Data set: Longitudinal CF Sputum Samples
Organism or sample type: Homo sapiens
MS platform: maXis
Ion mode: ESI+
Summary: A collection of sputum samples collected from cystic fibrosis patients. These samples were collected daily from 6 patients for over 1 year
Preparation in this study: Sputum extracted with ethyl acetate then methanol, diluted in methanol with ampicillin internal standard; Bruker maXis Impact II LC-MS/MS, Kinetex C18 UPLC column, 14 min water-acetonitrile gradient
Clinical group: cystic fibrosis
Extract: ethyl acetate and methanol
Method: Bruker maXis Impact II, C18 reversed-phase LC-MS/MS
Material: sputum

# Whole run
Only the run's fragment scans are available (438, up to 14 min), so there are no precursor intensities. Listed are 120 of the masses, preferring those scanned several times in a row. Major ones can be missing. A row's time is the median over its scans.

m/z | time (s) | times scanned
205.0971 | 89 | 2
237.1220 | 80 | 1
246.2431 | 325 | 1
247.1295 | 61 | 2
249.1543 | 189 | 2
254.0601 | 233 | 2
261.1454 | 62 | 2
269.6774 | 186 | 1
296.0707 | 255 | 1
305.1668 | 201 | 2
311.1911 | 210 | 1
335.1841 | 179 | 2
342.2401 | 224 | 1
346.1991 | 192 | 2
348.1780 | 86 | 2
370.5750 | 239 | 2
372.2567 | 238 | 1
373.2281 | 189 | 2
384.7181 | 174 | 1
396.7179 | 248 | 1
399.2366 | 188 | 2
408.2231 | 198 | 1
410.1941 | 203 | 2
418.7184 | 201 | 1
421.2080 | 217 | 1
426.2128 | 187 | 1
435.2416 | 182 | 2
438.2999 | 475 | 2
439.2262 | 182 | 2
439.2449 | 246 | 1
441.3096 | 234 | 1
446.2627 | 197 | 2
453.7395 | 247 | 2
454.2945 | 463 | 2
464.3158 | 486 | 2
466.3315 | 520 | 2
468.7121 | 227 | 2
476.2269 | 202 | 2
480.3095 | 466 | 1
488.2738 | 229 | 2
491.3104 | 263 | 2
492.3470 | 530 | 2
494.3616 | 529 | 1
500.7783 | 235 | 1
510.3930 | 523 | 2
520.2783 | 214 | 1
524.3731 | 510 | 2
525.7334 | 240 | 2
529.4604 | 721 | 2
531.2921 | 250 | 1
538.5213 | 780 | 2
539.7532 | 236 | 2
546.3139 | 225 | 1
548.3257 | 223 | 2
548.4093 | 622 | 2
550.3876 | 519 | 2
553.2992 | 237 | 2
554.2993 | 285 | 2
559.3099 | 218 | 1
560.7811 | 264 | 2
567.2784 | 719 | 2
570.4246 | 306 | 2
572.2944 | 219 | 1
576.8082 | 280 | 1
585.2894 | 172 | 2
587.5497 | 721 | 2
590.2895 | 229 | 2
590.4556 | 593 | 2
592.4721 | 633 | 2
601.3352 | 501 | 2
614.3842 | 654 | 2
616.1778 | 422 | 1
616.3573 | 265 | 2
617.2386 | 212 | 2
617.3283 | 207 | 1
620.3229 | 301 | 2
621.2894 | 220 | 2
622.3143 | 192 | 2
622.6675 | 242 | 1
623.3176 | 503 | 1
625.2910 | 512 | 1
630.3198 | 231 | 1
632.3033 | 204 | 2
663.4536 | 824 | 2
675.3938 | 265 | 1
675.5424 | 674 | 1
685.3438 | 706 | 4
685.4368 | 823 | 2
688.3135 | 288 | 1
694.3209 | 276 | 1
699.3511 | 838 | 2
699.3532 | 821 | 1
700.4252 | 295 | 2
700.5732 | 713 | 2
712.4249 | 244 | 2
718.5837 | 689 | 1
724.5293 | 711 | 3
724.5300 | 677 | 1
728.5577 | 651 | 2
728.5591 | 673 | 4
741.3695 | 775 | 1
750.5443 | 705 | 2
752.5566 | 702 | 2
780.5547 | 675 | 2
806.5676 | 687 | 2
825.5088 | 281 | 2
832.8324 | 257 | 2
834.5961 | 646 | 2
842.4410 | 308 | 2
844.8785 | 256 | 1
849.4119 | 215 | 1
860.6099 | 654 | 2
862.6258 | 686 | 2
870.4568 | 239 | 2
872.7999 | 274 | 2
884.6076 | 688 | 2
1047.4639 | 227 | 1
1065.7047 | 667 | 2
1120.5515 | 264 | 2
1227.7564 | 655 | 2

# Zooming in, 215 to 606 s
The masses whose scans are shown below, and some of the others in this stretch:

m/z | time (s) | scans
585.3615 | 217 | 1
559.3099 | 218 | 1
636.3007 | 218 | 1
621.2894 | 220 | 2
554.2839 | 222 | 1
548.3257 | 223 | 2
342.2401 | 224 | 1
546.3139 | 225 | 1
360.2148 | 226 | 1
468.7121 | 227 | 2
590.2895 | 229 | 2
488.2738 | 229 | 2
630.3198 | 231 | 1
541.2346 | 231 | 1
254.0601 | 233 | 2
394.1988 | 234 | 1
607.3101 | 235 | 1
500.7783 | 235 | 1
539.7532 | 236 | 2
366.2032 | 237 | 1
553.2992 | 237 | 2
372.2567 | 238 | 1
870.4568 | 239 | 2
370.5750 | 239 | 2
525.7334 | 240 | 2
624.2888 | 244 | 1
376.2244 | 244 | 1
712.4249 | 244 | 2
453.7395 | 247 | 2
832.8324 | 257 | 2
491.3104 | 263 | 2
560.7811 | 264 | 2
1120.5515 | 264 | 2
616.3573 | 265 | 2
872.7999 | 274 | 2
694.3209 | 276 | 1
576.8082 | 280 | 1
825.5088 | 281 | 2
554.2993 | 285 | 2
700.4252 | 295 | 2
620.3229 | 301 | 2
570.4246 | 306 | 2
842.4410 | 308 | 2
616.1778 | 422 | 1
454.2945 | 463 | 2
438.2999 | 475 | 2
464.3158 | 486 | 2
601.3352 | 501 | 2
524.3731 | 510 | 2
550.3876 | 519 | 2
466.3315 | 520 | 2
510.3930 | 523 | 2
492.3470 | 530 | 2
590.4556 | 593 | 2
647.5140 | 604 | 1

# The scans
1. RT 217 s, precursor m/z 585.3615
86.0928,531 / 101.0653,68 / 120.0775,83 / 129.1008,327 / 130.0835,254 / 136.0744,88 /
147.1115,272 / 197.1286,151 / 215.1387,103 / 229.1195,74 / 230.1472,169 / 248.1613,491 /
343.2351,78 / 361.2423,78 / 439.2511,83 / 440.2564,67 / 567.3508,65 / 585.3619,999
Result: Losses from the precursor: H2O to 567.3508. Small ions: 147.1115 C6H15N2O2+. Formula: undetermined. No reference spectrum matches.

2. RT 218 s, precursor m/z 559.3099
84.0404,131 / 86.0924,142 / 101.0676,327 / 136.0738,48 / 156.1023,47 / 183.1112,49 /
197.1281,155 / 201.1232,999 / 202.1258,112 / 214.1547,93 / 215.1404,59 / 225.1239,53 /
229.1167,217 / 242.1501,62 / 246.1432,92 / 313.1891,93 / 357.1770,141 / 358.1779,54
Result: Fragment formulas: 357.1770 C15H25N4O6+, 214.1547 C10H20N3O2+, 201.1232 C9H17N2O3+, 197.1281 C10H17N2O2+. C24H43N6O9+; most likely C24H42N6O9 as [M+H]+. No structure assigned. (p = 0.79).
Possible structures for C24H42N6O9 [M+H]+ (probability): CC(C)CC(NC(=O)C(N)CC(=O)O)C(=O)NC(CCC(N)=O)C(=O)NC(CC(C)C)C(=O)NC(C)C(=O)O (in silico), p=0.10; none of these, p=0.90

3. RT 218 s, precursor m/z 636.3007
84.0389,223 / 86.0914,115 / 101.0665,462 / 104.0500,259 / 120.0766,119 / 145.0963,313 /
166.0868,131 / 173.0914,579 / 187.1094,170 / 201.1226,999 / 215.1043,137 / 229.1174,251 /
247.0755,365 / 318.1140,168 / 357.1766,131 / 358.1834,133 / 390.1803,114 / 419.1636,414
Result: C28H42N7O10+; most likely C28H41N7O10 as [M+H]+. No structure assigned. (p = 0.88)

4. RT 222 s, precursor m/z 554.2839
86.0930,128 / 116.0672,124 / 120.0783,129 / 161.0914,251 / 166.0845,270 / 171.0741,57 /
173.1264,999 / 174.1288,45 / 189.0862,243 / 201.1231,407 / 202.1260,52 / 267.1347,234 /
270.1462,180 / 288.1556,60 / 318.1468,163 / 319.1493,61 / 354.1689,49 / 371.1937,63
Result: Peaks explained: 201.1231 C9H17N2O3+, 161.0914 C6H13N2O3+. C25H40N5O9+; most likely C25H39N5O9 as [M+H]+. No structure assigned. (p = 0.88).
Possible structures for C25H39N5O9 [M+H]+ (probability): CC(C)CC(NC(=O)C(N)CO)C(=O)NC(CO)C(=O)NC(C(=O)NC(Cc1ccccc1)C(=O)O)C(C)O (in silico), p=0.07; CCC(C)C(NC(=O)C(N)CO)C(=O)NC(CO)C(=O)NC(C(=O)NC(Cc1ccccc1)C(=O)O)C(C)O (in silico), p=0.04; none of these, p=0.89

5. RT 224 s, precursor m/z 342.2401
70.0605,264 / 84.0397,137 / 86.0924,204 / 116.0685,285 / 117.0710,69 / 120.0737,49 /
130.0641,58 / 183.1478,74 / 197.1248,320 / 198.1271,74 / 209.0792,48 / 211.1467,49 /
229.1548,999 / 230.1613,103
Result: Fragments: 229.1548 C11H21N2O3+, 211.1467 C16H19+, 183.1478 C10H19N2O+, 130.0641 C9H8N+. diprotin A, CCC(C)C(N)C(=O)N1CCCC1C(=O)NC(C(=O)O)C(C)CC or a close isomer (C17H31N3O4, [M+H]+). Some main peaks are unassigned, so the spectrum may be mixed.

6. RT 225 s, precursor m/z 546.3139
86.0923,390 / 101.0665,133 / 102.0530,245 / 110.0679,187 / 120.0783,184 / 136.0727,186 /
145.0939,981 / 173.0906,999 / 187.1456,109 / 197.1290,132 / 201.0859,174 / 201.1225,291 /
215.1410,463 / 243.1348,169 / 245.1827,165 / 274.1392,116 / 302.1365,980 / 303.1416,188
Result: Assigned product ions: 201.1225 C9H17N2O3+, 201.0859 C8H13N2O4+. Tentative composition C24H44N5O9+. (p = 0.65)

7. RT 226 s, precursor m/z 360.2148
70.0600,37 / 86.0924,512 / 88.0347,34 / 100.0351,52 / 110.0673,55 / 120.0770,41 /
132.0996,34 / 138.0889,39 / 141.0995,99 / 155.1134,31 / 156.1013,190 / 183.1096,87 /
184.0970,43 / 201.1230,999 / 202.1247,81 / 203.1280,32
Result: C16H30N3O6+; most likely C16H29N3O6 as [M+H]+. No structure assigned. This scan alone may not settle the call. (p = 0.89)

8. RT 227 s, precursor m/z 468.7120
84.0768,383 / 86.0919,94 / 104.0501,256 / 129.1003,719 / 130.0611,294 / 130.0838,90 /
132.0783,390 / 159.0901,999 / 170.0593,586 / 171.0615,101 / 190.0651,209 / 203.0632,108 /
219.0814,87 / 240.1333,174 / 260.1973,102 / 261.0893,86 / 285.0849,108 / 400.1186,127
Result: Small ions: 104.0501 C7H6N+. Formula: undetermined. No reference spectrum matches.

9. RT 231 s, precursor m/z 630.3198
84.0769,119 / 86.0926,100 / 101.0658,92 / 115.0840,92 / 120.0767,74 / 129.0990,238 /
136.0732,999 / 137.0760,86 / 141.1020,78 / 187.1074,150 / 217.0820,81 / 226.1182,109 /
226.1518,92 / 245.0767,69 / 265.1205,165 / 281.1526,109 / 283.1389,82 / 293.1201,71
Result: Tentative composition C31H44N5O9+. This scan alone may not settle the call. (p = 0.51)

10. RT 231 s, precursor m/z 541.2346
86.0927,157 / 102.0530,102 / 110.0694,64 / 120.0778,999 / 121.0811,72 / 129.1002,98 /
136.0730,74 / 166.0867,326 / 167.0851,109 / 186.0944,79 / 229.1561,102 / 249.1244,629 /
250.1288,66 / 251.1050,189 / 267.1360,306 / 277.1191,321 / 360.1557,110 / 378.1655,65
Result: C24H37N4O8S+; most likely C24H36N4O8S as [M+H]+. No structure assigned. (p = 0.75). Class: Polypeptides. This scan alone may not settle the call.
Possible structures for C24H36N4O8S [M+H]+ (probability): CSCCC(NC(=O)C(CC(C)C)NC(=O)C(Cc1ccc(O)cc1)NC(=O)C(N)CC(=O)O)C(=O)O (in silico), p=0.07; CCC(C)C(NC(=O)C(Cc1ccc(O)cc1)NC(=O)C(N)CC(=O)O)C(=O)NC(CCSC)C(=O)O (in silico), p=0.06; none of these, p=0.87

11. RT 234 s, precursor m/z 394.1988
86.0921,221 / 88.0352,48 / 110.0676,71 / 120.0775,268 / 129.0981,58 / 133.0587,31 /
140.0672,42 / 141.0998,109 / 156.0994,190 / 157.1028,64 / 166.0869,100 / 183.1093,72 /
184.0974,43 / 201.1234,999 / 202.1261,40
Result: C19H28N3O6+; most likely C19H27N3O6 as [M+H]+. No structure assigned. (p = 0.90). Class: Polypeptides. This scan alone may not settle the call.
Possible structures for C19H27N3O6 [M+H]+ (probability): Asp-Phe-Ile, CCC(C)C(NC(=O)C(Cc1ccccc1)NC(=O)C(N)CC(=O)O)C(=O)O, p=0.06; Asp-Phe-Leu, CC(C)CC(NC(=O)C(Cc1ccccc1)NC(=O)C(N)CC(=O)O)C(=O)O, p=0.04; none of these, p=0.90

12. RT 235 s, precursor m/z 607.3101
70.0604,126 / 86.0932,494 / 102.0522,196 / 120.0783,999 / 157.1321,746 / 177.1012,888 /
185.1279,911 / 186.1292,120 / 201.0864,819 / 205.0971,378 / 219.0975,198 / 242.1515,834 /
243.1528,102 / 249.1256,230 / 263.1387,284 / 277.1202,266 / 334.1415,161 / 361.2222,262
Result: Fragment formulas: 185.1279 C9H17N2O2+, 177.1012 C10H13N2O+. C28H43N6O9+; most likely C28H42N6O9 as [M+H]+. No structure assigned. (p = 0.81).
Possible structures for C28H42N6O9 [M+H]+ (probability): CC(C)CC(NC(=O)C(C)N)C(=O)NCC(=O)NC(Cc1ccccc1)C(=O)NC(CCC(=O)O)C(=O)NC(C)C(=O)O (in silico), p=0.11; none of these, p=0.89

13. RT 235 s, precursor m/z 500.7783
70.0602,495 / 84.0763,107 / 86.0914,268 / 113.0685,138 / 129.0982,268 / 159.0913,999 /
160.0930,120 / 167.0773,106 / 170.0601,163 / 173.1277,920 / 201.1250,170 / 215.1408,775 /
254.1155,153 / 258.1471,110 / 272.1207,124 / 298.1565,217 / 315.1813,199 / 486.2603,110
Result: Small ions: 159.0913 C10H11N2+. Formula: undetermined. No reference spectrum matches.

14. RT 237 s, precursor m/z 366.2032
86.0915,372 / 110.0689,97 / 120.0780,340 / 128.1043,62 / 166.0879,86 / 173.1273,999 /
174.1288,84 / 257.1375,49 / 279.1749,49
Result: C18H28N3O5+; most likely C18H27N3O5 as [M+H]+. No structure assigned. (p = 0.93). Class: Polypeptides. This scan alone may not settle the call.
Possible structures for C18H27N3O5 [M+H]+ (probability): Ser-Leu-Phe, CC(C)CC(NC(=O)C(N)CO)C(=O)NC(Cc1ccccc1)C(=O)O, p=0.19; Ser-Ile-Phe, CCC(C)C(NC(=O)C(N)CO)C(=O)NC(Cc1ccccc1)C(=O)O, p=0.04; Leu-Ser-Phe, CC(C)CC(N)C(=O)NC(CO)C(=O)NC(Cc1ccccc1)C(=O)O, p=0.03; none of these, p=0.74

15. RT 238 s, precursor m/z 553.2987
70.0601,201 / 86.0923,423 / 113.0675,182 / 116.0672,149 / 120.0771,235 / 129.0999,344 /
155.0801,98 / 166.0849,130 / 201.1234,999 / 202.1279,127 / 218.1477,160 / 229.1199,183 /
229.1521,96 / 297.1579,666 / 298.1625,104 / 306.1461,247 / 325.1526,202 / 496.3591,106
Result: Formula: undetermined. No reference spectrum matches.

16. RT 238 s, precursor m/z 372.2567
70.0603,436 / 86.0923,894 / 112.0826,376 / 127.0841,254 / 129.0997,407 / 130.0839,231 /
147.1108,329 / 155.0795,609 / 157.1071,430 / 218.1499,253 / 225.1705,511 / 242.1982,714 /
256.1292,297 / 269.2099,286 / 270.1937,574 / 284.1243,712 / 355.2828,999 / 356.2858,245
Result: Formula: undetermined. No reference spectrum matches.

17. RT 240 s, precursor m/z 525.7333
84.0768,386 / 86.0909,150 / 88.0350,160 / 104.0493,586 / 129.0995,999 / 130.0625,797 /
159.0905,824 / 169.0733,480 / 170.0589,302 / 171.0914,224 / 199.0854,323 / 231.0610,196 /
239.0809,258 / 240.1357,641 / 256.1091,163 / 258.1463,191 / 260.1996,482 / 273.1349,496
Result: Small ions: 171.0914 C11H11N2+, 104.0493 C7H6N+. Formula: undetermined. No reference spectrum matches.

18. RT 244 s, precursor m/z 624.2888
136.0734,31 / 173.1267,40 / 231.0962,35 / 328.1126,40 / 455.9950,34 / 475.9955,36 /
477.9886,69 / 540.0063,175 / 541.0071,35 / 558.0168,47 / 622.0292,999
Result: Tentative composition C28H42N5O11+. This scan alone may not settle the call. Some main peaks are unassigned, so the spectrum may be mixed.

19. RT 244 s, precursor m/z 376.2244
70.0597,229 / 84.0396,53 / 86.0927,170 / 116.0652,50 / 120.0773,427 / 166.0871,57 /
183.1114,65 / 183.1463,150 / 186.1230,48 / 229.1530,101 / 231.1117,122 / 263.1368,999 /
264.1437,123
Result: Fragment formulas: 263.1368 C14H19N2O3+, 231.1117 C13H15N2O2+, 229.1530 C11H21N2O3+, 120.0773 C3H10N3O2+. C20H30N3O4+; most likely C20H29N3O4 as [M+H]+. No structure assigned. (p = 0.73).
Possible structures for C20H29N3O4 [M+H]+ (probability): Ile-Pro-Phe, CCC(C)C(N)C(=O)N1CCCC1C(=O)NC(Cc1ccccc1)C(=O)O, p=0.07; Leu-Pro-Phe, CC(C)CC(N)C(=O)N1CCCC1C(=O)NC(Cc1ccccc1)C(=O)O, p=0.06; none of these, p=0.87

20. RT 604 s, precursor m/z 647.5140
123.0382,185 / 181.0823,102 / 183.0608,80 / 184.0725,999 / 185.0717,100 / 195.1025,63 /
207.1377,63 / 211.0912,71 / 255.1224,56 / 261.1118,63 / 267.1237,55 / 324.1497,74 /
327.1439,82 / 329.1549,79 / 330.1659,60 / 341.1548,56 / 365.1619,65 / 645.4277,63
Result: sphingomyelin; SM 30:1;O2; C35H71N2O6P; [M+H]+.

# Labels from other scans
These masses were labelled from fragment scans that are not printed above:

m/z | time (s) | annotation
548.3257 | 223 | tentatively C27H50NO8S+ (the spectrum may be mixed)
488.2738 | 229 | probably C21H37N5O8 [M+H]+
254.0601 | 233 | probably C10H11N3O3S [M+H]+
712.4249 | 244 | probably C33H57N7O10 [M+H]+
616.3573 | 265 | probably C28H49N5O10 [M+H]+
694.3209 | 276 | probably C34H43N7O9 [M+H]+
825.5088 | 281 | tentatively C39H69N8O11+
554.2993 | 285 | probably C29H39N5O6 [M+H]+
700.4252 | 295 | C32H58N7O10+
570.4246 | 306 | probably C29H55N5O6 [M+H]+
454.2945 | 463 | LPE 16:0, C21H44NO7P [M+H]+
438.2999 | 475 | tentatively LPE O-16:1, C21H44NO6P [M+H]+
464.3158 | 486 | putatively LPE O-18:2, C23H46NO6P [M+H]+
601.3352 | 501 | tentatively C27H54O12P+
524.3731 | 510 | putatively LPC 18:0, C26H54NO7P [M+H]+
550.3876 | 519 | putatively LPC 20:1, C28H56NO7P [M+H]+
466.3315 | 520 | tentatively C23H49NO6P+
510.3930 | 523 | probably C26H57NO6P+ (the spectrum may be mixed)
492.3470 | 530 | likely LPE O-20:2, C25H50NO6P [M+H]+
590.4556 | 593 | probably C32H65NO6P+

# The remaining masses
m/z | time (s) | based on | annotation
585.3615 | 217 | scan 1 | no label
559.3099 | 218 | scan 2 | probably C24H42N6O9 [M+H]+
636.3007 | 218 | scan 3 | probably C28H41N7O10 [M+H]+
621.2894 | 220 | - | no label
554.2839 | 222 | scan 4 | probably C25H39N5O9 [M+H]+
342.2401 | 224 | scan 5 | likely diprotin A or an isomer, C17H31N3O4 [M+H]+ (the spectrum may be mixed)
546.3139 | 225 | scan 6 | tentatively C24H44N5O9+
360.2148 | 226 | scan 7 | probably C16H29N3O6 [M+H]+
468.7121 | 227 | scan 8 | no label
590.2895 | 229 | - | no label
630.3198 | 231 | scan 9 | tentatively C31H44N5O9+
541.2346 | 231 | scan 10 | probably C24H36N4O8S [M+H]+
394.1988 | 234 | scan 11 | probably C19H27N3O6 [M+H]+
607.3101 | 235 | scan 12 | probably C28H42N6O9 [M+H]+
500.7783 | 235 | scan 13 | no label
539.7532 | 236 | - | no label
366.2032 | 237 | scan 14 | probably C18H27N3O5 [M+H]+
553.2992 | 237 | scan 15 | no label
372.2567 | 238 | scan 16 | no label
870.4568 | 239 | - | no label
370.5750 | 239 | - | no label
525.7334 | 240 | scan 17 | no label
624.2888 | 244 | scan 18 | tentatively C28H42N5O11+ (the spectrum may be mixed)
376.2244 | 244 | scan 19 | probably C20H29N3O4 [M+H]+
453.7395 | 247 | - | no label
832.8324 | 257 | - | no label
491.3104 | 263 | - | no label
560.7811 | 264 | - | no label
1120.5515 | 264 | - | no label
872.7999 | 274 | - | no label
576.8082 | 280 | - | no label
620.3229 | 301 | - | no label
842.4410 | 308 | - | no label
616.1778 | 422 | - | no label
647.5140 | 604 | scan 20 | SM 30:1;O2, C35H71N2O6P [M+H]+